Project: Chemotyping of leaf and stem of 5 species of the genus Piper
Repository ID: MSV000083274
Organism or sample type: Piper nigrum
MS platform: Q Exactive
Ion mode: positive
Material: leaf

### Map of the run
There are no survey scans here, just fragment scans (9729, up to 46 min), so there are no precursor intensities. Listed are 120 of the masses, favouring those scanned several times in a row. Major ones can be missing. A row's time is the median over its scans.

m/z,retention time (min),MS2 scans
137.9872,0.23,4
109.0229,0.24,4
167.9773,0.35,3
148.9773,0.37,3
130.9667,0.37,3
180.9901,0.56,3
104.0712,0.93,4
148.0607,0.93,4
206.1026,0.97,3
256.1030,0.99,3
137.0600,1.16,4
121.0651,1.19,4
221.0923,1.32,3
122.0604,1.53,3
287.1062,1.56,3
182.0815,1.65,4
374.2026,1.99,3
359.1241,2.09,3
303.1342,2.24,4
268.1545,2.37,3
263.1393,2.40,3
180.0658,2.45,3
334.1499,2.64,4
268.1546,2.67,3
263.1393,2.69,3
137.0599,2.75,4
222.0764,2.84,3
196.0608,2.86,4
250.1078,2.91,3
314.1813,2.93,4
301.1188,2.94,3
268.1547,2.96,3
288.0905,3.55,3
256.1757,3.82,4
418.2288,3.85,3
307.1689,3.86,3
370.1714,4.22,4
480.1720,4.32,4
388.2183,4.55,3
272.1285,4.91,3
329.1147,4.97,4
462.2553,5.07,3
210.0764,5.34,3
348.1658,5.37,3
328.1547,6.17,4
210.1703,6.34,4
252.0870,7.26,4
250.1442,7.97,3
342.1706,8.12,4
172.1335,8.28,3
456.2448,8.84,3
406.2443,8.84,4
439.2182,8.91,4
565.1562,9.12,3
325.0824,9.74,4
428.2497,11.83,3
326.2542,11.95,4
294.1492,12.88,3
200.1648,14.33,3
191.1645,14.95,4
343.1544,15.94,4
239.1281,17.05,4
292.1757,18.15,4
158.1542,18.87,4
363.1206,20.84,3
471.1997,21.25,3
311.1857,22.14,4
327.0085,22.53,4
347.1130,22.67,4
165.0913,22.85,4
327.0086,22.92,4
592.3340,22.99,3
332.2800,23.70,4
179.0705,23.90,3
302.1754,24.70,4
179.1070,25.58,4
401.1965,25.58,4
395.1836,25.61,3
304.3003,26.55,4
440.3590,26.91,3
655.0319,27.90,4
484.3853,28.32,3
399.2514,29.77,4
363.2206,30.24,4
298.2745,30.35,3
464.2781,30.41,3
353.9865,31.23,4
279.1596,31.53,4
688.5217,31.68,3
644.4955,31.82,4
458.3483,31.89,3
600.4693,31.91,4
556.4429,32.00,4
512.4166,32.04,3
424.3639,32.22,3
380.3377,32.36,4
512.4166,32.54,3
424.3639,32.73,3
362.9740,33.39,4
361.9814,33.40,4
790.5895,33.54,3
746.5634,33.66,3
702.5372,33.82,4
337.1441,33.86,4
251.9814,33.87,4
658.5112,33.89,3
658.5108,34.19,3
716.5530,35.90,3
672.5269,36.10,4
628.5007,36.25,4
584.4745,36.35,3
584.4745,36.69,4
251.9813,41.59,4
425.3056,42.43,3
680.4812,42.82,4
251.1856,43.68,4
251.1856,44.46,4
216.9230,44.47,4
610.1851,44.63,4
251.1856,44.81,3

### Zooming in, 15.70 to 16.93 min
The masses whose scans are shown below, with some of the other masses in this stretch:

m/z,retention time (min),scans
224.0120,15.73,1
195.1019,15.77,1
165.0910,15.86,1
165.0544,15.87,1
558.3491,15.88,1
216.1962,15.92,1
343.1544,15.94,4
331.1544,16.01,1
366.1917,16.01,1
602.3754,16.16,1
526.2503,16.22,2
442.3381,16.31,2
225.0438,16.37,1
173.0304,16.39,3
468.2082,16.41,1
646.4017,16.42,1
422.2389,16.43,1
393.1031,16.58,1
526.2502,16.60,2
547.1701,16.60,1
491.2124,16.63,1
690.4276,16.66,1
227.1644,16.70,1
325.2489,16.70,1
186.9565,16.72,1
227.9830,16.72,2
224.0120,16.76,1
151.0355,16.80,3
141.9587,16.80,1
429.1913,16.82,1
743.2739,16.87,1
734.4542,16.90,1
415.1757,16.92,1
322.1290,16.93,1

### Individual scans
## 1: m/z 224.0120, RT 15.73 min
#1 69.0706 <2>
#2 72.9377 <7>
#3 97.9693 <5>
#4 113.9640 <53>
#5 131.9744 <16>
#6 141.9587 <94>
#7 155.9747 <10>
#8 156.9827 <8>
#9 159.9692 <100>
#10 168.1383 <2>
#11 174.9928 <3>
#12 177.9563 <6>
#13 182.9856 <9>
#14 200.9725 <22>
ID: Likely inorganic or metal-containing ion.

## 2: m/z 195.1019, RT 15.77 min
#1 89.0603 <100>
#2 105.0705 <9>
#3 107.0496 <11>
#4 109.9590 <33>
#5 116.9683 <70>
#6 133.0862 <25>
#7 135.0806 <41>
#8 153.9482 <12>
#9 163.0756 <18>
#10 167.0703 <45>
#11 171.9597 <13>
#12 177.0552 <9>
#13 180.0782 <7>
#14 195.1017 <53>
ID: Likely formula C11H14O3 ([M+H]+, ion C11H15O3+).
Fragment ions: 195.1017: precursor | 167.0703: C9H11O3+ loss of C2H4 | 163.0756: C10H11O2+ loss of CH4O | 135.0806: C9H11O+ loss of C2H4O2 | 107.0496: C7H7O+ loss of C4H8O2 | 105.0705: C8H9+ loss of C3H6O3
Candidates for C11H14O3 [M+H]+, with the chance of each: Methoxyeugenol, C=CCc1cc(OC)c(O)c(OC)c1 (26%) | 11,12-dioxatetracyclo[7.2.1.13,6.02,7]tridec-4-en-8-ol, OC1C2COC(O2)C2C3C=CC(C3)C12 (7%) | 2,6-Dimethoxy-4-(1-propenyl)phenol, CC=Cc1cc(OC)c(O)c(OC)c1 (6%) | something else (61%)

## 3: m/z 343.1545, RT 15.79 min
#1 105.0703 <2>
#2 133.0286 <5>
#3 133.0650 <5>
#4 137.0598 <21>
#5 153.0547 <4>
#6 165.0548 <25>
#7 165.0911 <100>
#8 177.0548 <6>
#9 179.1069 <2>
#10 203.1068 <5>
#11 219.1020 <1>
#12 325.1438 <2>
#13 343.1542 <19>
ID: Composition C20H23O5+; not identified further.
Fragment ions: 343.1542: precursor | 203.1068: C13H15O2+ | 177.0548: C10H9O3+ | 165.0911: C10H13O2+ | 165.0548: C9H9O3+ | 137.0598: C8H9O2+ | 133.0650: C9H9O+ | 133.0286: C8H5O2+

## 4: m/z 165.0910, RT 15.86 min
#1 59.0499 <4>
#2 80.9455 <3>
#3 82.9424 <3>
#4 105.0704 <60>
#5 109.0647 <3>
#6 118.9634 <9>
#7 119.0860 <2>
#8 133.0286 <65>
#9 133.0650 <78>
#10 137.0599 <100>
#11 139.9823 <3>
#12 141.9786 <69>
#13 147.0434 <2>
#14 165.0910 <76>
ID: Likely Isoeugenol, CC=Cc1ccc(O)c(OC)c1 or a close isomer (C10H12O2, [M+H]+). Likely class: Phenols.
Fragment ions: 165.0910: precursor | 137.0599: C8H9O2+ loss of C2H4 | 133.0650: C9H9O+ loss of CH4O | 105.0704: C8H9+ loss of C2H4O2
Candidates, with the chance of each: Isoeugenol, CC=Cc1ccc(O)c(OC)c1 as [M+H]+ (17%) | 4-(1-hydroxypropyl)-2-methoxyphenol, CCC(O)c1ccc(O)c(OC)c1 as [M+H-H2O]+ (9%) | 4-[(2S)-2-hydroxypropyl]-2-methoxyphenol, COc1cc(CC(C)O)ccc1O as [M+H-H2O]+ (5%) | 2-methoxy-5-[(E)-prop-1-enyl]phenol, CC=Cc1ccc(OC)c(O)c1 as [M+H]+ (3%) | something else (66%)

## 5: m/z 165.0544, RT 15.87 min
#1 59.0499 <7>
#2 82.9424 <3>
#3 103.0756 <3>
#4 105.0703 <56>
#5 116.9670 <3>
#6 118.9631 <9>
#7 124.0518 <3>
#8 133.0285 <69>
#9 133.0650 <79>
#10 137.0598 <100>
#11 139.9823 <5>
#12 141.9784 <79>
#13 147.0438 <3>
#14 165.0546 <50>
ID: Mass differences fit CO to 137.0598, CH4O to 133.0285. Small ions: 105.0703 C8H9+.

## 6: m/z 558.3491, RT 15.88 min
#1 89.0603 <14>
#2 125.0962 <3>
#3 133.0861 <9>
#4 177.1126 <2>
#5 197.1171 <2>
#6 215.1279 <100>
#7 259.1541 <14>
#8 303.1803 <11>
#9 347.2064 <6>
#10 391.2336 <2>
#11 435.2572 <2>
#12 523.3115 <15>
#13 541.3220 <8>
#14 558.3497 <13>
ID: Likely formula C25H48O12 ([M+NH4]+, ion C25H52NO12+).
Fragment ions: 558.3497: precursor | 541.3220: C25H49O12+ loss of NH3 | 523.3115: C25H47O11+ loss of H2O + NH3 | 303.1803: C15H27O6+ | 259.1541: C13H23O5+ | 215.1279: C11H19O4+ | 133.0861: C6H13O3+ | 89.0603: C4H9O2+
Candidates for C25H48O12 [M+NH4]+, with the chance of each: O=C(O)CCCCCCCC(=O)OCCOCCOCCOCCOCCOCCOCCOCCO (in silico) (13%) | O=C(CCCCCCCC(=O)OCCOCCOCCOCCO)OCCOCCOCCOCCO (in silico) (9%) | something else (78%)

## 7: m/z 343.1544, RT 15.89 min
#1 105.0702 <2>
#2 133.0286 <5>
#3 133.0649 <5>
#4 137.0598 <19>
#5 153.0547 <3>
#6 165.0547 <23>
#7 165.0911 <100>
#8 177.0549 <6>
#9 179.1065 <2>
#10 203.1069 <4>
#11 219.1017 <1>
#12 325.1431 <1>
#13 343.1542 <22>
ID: Composition C20H23O5+; not identified further.
Fragment ions: 343.1542: precursor | 203.1069: C13H15O2+ | 177.0549: C10H9O3+ | 165.0911: C10H13O2+ | 165.0547: C9H9O3+ | 137.0598: C8H9O2+ | 133.0649: C9H9O+ | 133.0286: C8H5O2+

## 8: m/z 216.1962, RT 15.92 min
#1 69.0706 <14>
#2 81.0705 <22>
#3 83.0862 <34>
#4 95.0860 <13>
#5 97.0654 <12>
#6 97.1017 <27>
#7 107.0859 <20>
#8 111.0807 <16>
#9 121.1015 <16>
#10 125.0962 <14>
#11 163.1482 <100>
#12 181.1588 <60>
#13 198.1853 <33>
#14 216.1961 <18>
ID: Composition C12H26NO2+; not identified further.
Fragment ions: 216.1961: precursor | 198.1853: C12H24NO+ loss of H2O | 181.1588: C12H21O+ loss of H2O + NH3 | 163.1482: C12H19+ loss of 2 H2O + NH3 | 121.1015: C9H13+ | 111.0807: C7H11O+ | 107.0859: C8H11+ | 97.1017: C7H13+ | 97.0654: C6H9O+ | 95.0860: C7H11+ | 83.0862: C6H11+ | 81.0705: C6H9+ | 69.0706: C5H9+

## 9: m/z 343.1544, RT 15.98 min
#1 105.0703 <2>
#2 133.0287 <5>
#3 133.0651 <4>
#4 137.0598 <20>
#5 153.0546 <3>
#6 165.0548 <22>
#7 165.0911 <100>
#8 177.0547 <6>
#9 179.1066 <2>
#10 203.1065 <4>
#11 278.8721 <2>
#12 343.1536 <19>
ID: Composition C20H23O5+; not identified further.
Fragment ions: 343.1536: precursor | 203.1065: C13H15O2+ | 177.0547: C10H9O3+ | 165.0911: C10H13O2+ | 165.0548: C9H9O3+ | 137.0598: C8H9O2+ | 133.0287: C8H5O2+

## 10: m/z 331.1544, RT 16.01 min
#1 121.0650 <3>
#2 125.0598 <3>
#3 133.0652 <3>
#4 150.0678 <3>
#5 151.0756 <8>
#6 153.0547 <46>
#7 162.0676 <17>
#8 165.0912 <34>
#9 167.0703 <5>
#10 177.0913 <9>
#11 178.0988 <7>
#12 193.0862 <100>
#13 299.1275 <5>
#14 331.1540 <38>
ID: Composition C19H23O5+; not identified further.
Fragment ions: 331.1540: precursor | 299.1275: C18H19O4+ loss of CH4O | 193.0862: C11H13O3+ | 177.0913: C11H13O2+ | 167.0703: C9H11O3+ | 165.0912: C10H13O2+ | 162.0676: C10H10O2+• | 153.0547: C8H9O3+ | 151.0756: C9H11O2+

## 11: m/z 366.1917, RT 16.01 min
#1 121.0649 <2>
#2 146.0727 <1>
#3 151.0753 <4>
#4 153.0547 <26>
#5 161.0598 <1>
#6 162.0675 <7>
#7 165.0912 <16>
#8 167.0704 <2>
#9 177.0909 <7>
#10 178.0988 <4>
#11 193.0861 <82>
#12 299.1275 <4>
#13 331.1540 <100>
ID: Ion formula probably C19H28NO6+.
Fragment ions: 331.1540: C19H23O5+ loss of H2O + NH3 | 299.1275: C18H19O4+ | 193.0861: C11H13O3+ | 177.0909: C11H13O2+ | 165.0912: C10H13O2+ | 153.0547: C8H9O3+ | 151.0753: C9H11O2+

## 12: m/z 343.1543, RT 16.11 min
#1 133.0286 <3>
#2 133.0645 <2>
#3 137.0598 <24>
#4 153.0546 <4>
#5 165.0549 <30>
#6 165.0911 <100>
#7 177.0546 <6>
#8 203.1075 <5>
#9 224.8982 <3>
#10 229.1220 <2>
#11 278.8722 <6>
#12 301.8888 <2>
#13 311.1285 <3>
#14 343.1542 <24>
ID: Composition C20H23O5+; not identified further.
Fragment ions: 343.1542: precursor | 203.1075: C13H15O2+ | 177.0546: C10H9O3+ | 165.0911: C10H13O2+ | 165.0549: C9H9O3+ | 137.0598: C8H9O2+

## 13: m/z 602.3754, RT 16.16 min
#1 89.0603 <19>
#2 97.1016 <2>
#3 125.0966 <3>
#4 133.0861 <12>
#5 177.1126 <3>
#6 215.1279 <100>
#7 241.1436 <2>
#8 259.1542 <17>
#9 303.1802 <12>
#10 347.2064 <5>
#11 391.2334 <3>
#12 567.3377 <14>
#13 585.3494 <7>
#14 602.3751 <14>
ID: Likely formula C27H52O13 ([M+NH4]+, ion C27H56NO13+).
Fragment ions: 602.3751: precursor | 585.3494: C27H53O13+ loss of NH3 | 567.3377: C27H51O12+ loss of H2O + NH3 | 303.1802: C15H27O6+ | 259.1542: C13H23O5+ | 215.1279: C11H19O4+ | 133.0861: C6H13O3+ | 89.0603: C4H9O2+
Candidates for C27H52O13 [M+NH4]+, with the chance of each: O=C(O)CCCCCCCC(=O)OCCOCCOCCOCCOCCOCCOCCOCCOCCO (in silico) (15%) | O=C(CCCCCCCC(=O)OCCOCCOCCOCCOCCO)OCCOCCOCCOCCO (in silico) (7%) | something else (78%)

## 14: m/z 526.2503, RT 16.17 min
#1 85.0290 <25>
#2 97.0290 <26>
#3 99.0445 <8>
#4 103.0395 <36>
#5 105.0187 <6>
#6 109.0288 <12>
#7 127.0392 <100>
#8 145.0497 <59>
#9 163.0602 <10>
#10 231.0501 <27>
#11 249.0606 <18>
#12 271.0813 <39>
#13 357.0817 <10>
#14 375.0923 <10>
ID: Likely formula C22H36O13 ([M+NH4]+, ion C22H40NO13+).
Fragment ions: 271.0813: C12H15O7+ | 249.0606: C9H13O8+ | 231.0501: C9H11O7+ | 163.0602: C6H11O5+ | 145.0497: C6H9O4+ | 127.0392: C6H7O3+ | 109.0288: C6H5O2+ | 105.0187: C3H5O4+ | 103.0395: C4H7O3+ | 99.0445: C5H7O2+ | 97.0290: C5H5O2+ | 85.0290: C4H5O2+

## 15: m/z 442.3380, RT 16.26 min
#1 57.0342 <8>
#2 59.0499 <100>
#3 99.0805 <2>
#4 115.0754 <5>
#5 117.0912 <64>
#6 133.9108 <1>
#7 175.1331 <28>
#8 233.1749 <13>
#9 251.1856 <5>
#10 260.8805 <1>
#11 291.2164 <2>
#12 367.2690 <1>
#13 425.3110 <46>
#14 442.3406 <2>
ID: Likely PPG (7), CC(O)COC(C)COC(C)COC(C)COC(C)COC(C)COC(C)CO (C21H44O8, [M+NH4]+). Likely class: Organooxygen compounds.
Fragment ions: 442.3406: precursor | 425.3110: C21H45O8+ loss of NH3 | 251.1856: C12H27O5+ | 233.1749: C12H25O4+ | 175.1331: C9H19O3+ | 117.0912: C6H13O2+ | 115.0754: C6H11O2+ | 59.0499: C3H7O+ | 57.0342: C3H5O+
Candidates for C21H44O8 [M+NH4]+, with the chance of each: PPG (7), CC(O)COC(C)COC(C)COC(C)COC(C)COC(C)COC(C)CO (86%) | CC(O)COCC(C)OCC(C)OCC(C)OCC(C)OCC(C)OCC(C)O (3%) | something else (11%)

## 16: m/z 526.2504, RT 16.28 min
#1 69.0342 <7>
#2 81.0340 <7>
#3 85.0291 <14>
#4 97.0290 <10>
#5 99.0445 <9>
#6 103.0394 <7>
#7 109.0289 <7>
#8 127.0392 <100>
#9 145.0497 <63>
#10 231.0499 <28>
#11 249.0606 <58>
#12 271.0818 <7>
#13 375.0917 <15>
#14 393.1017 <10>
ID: Likely formula C22H36O13 ([M+NH4]+, ion C22H40NO13+).
Fragment ions: 271.0818: C12H15O7+ | 249.0606: C9H13O8+ | 231.0499: C9H11O7+ | 145.0497: C6H9O4+ | 127.0392: C6H7O3+ | 109.0289: C6H5O2+ | 103.0394: C4H7O3+ | 99.0445: C5H7O2+ | 97.0290: C5H5O2+ | 85.0291: C4H5O2+ | 81.0340: C5H5O+ | 69.0342: C4H5O+

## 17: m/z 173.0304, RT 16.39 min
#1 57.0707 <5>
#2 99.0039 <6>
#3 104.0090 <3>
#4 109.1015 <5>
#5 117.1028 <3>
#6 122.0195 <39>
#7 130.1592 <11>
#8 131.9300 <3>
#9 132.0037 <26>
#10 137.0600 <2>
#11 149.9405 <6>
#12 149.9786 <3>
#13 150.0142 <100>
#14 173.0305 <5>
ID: Unassigned.

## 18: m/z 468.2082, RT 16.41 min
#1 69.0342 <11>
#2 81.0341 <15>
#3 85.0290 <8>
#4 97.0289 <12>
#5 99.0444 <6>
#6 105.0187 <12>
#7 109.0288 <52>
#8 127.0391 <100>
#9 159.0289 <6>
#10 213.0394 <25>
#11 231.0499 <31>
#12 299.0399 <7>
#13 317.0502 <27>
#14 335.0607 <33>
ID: Likely formula C19H30O12 ([M+NH4]+, ion C19H34NO12+).
Fragment ions: 231.0499: C9H11O7+ | 213.0394: C9H9O6+ | 159.0289: C6H7O5+ | 127.0391: C6H7O3+ | 109.0288: C6H5O2+ | 105.0187: C3H5O4+ | 99.0444: C5H7O2+ | 97.0289: C5H5O2+ | 85.0290: C4H5O2+ | 81.0341: C5H5O+ | 69.0342: C4H5O+

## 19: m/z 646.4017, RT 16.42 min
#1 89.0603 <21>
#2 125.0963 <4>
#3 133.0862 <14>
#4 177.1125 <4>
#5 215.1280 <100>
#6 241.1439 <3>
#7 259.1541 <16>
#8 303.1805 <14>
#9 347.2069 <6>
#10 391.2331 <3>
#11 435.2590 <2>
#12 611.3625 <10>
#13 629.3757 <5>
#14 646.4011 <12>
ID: Likely formula C29H56O14 ([M+NH4]+, ion C29H60NO14+).
Fragment ions: 646.4011: precursor | 629.3757: C29H57O14+ loss of NH3 | 347.2069: C17H31O7+ | 303.1805: C15H27O6+ | 259.1541: C13H23O5+ | 215.1280: C11H19O4+ | 133.0862: C6H13O3+ | 89.0603: C4H9O2+
Candidates for C29H56O14 [M+NH4]+, with the chance of each: O=C(O)CCCCCCCC(=O)OCCOCCOCCOCCOCCOCCOCCOCCOCCOCCO (in silico) (16%) | something else (84%)

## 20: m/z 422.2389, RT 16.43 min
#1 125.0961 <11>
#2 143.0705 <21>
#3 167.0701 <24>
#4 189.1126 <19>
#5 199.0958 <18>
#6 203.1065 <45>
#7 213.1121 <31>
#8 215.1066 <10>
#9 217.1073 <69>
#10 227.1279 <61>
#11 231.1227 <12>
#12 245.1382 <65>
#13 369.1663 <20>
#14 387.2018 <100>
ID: Ion formula probably C19H36NO9+.
Fragment ions: 387.2018: C19H31O8+ loss of H2O + NH3 | 245.1382: C12H21O5+ | 231.1227: C11H19O5+ | 227.1279: C12H19O4+ | 217.1073: C10H17O5+ | 215.1066: C14H15O2+ | 213.1121: C11H17O4+ | 203.1065: C13H15O2+ | 189.1126: C9H17O4+ | 167.0701: C9H11O3+ | 143.0705: C7H11O3+ | 125.0961: C8H13O+

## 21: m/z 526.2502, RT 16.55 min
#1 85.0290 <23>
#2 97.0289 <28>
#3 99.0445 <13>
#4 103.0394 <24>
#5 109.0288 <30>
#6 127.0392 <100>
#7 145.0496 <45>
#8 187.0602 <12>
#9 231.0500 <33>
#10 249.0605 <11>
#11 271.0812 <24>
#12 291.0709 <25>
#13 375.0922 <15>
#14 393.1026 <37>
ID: Likely formula C22H36O13 ([M+NH4]+, ion C22H40NO13+).
Fragment ions: 291.0709: C11H15O9+ | 271.0812: C12H15O7+ | 249.0605: C9H13O8+ | 231.0500: C9H11O7+ | 187.0602: C8H11O5+ | 145.0496: C6H9O4+ | 127.0392: C6H7O3+ | 109.0288: C6H5O2+ | 103.0394: C4H7O3+ | 99.0445: C5H7O2+ | 97.0289: C5H5O2+ | 85.0290: C4H5O2+

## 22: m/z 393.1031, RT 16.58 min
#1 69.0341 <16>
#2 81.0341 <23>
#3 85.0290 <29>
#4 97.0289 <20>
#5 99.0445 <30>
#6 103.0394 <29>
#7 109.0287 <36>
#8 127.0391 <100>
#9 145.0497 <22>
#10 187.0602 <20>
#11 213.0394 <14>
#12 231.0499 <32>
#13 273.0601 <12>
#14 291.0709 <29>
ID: Composition C15H21O12+; not identified further.
Fragment ions: 291.0709: C11H15O9+ | 231.0499: C9H11O7+ | 213.0394: C9H9O6+ | 187.0602: C8H11O5+ | 145.0497: C6H9O4+ | 127.0391: C6H7O3+ | 109.0287: C6H5O2+ | 103.0394: C4H7O3+ | 99.0445: C5H7O2+ | 97.0289: C5H5O2+ | 85.0290: C4H5O2+ | 81.0341: C5H5O+ | 69.0341: C4H5O+

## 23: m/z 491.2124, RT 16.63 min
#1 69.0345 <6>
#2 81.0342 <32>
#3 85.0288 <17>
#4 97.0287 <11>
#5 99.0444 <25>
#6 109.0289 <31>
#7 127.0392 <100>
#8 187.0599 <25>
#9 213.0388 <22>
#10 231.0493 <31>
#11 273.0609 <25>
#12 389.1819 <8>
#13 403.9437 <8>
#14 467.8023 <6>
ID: Elutes with scan 21, and together they fit one molecule, C22H36O13, as [M+NH4]+ there and [M+H-H2O]+ here. Without that clue: Small ions: 127.0392 C6H7O3+, 109.0289 C6H5O2+, 99.0444 C5H7O2+, 97.0287 C5H5O2+, 85.0288 C4H5O2+.

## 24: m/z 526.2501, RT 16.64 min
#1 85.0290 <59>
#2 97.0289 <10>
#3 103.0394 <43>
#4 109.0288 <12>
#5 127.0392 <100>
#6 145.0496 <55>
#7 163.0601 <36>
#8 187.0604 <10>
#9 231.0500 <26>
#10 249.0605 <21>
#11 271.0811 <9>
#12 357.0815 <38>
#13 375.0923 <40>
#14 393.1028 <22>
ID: Likely formula C22H36O13 ([M+NH4]+, ion C22H40NO13+).
Fragment ions: 271.0811: C12H15O7+ | 249.0605: C9H13O8+ | 231.0500: C9H11O7+ | 187.0604: C8H11O5+ | 163.0601: C6H11O5+ | 145.0496: C6H9O4+ | 127.0392: C6H7O3+ | 109.0288: C6H5O2+ | 103.0394: C4H7O3+ | 97.0289: C5H5O2+ | 85.0290: C4H5O2+

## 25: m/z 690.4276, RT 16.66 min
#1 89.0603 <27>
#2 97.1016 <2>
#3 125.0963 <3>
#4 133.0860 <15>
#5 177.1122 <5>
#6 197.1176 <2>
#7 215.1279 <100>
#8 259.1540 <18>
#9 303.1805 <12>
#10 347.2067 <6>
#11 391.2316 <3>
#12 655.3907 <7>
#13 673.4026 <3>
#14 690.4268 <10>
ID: Likely formula C31H60O15 ([M+NH4]+, ion C31H64NO15+).
Fragment ions: 690.4268: precursor | 655.3907: C31H59O14+ loss of H2O + NH3 | 347.2067: C17H31O7+ | 303.1805: C15H27O6+ | 259.1540: C13H23O5+ | 215.1279: C11H19O4+ | 177.1122: C8H17O4+ | 133.0860: C6H13O3+ | 89.0603: C4H9O2+
Candidates for C31H60O15 [M+NH4]+, with the chance of each: O=C(O)CCCCCCCC(=O)OCCOCCOCCOCCOCCOCCOCCOCCOCCOCCOCCO (in silico) (20%) | something else (80%)

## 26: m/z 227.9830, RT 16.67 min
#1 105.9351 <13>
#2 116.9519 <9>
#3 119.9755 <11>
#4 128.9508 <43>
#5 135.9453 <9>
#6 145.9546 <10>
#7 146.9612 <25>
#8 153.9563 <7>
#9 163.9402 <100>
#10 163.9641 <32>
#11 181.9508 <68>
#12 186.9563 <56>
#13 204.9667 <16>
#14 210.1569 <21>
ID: Likely inorganic or metal-containing ion.

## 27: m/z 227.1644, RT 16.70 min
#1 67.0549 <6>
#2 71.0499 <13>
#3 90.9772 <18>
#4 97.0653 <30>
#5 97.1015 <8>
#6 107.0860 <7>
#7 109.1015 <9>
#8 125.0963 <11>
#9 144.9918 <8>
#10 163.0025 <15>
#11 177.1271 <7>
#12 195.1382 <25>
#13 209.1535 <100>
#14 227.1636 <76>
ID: Composition C13H23O3+; not identified further.
Fragment ions: 227.1636: precursor | 209.1535: C13H21O2+ loss of H2O | 195.1382: C12H19O2+ loss of CH4O | 177.1271: C12H17O+ | 125.0963: C8H13O+ | 109.1015: C8H13+ | 107.0860: C8H11+ | 97.1015: C7H13+ | 97.0653: C6H9O+ | 71.0499: C4H7O+ | 67.0549: C5H7+

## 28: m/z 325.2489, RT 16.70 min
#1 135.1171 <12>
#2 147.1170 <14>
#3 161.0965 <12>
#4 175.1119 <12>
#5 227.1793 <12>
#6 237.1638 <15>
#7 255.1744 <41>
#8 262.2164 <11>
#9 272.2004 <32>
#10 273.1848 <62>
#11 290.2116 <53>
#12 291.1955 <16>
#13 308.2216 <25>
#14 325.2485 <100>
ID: Ion formula probably C18H33N2O3+. The call may need more than this one scan.

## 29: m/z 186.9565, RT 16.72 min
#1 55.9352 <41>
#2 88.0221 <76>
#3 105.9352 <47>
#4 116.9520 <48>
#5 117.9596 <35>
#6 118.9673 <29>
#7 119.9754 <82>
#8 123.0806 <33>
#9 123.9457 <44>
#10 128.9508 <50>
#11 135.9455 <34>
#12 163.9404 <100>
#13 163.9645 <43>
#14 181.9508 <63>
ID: Likely inorganic or metal-containing ion.

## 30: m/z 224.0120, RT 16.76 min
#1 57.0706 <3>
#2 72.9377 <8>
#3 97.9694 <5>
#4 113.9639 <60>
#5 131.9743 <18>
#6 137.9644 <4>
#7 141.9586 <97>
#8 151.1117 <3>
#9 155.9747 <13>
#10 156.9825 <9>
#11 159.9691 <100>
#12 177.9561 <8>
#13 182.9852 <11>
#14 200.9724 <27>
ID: Likely inorganic or metal-containing ion.

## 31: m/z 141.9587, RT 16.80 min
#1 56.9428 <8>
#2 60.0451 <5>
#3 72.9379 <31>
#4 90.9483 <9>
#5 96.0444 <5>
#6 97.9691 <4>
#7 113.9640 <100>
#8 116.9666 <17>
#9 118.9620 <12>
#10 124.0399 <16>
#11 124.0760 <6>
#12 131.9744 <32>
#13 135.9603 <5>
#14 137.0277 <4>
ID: Likely inorganic or metal-containing ion.

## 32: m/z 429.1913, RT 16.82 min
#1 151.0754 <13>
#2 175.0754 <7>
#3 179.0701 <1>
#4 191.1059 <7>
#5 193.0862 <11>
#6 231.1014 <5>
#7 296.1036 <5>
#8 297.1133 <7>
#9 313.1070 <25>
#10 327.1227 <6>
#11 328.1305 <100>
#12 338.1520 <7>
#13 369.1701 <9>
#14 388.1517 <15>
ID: Ion formula probably C24H29O7+.
Fragment ions: 388.1517: C21H24O7+• | 369.1701: C22H25O5+ loss of C2H4O2 | 328.1305: C19H20O5+• | 327.1227: C19H19O5+ | 313.1070: C18H17O5+ | 297.1133: C18H17O4+ | 231.1014: C14H15O3+ | 193.0862: C11H13O3+ | 175.0754: C11H11O2+ | 151.0754: C9H11O2+

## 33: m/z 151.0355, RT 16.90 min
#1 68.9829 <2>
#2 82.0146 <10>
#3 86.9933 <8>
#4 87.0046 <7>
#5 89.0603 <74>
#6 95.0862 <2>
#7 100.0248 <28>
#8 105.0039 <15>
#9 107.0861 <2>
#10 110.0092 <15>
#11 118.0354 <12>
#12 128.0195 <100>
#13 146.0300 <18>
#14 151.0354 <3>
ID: Reads as magnesium adduct ion (MgC5H7N2O2+).

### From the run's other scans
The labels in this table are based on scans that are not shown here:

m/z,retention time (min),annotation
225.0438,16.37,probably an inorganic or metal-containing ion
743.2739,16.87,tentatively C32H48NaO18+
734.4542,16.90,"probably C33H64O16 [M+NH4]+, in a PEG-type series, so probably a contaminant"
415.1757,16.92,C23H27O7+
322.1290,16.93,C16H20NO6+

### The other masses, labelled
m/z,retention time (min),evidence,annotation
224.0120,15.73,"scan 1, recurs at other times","probably an inorganic or metal-containing ion (perhaps background, or a peak's tail)"
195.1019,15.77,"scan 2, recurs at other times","probably C11H14O3 [M+H]+ (perhaps background, or a peak's tail)"
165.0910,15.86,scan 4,"likely Isoeugenol or an isomer, C10H12O2 [M+H]+"
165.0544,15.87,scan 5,unassigned
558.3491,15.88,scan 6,"probably C25H48O12 [M+NH4]+, in a PEG-type series, so probably a contaminant"
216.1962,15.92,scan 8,C12H26NO2+
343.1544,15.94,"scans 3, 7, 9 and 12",C20H23O5+
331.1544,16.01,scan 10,C19H23O5+
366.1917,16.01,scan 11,tentatively C19H28NO6+
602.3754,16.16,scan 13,"probably C27H52O13 [M+NH4]+, in a PEG-type series, so probably a contaminant"
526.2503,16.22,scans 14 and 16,probably C22H36O13 [M+NH4]+
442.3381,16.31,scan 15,"likely PPG (7), C21H44O8 [M+NH4]+, usually a lab contaminant"
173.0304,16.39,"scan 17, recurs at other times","unassigned (perhaps background, or a peak's tail)"
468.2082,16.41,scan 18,probably C19H30O12 [M+NH4]+
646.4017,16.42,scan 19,"probably C29H56O14 [M+NH4]+, in a PEG-type series, so probably a contaminant"
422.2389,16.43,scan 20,tentatively C19H36NO9+
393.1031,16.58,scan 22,C15H21O12+
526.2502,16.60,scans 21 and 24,probably C22H36O13 [M+NH4]+
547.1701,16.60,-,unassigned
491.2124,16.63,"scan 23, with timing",probably [M+H-H2O]+ of the molecule that gives 526.2502 (C22H36O13)
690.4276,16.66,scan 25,"probably C31H60O15 [M+NH4]+, in a PEG-type series, so probably a contaminant"
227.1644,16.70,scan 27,C13H23O3+
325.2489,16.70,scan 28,tentatively C18H33N2O3+
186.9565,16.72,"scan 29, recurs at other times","probably an inorganic or metal-containing ion (perhaps background, or a peak's tail)"
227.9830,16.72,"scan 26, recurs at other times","probably an inorganic or metal-containing ion (perhaps background, or a peak's tail)"
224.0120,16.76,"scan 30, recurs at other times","probably an inorganic or metal-containing ion (perhaps background, or a peak's tail)"
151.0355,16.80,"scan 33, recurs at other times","probably a magnesium adduct ion (perhaps background, or a peak's tail)"
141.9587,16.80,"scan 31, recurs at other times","probably an inorganic or metal-containing ion (perhaps background, or a peak's tail)"
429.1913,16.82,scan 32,tentatively C24H29O7+

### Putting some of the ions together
- At 16.60 min, 2 masses probably come from one molecule, C22H36O13: 526.2502 [M+NH4]+ and 491.2124 [M+H-H2O]+.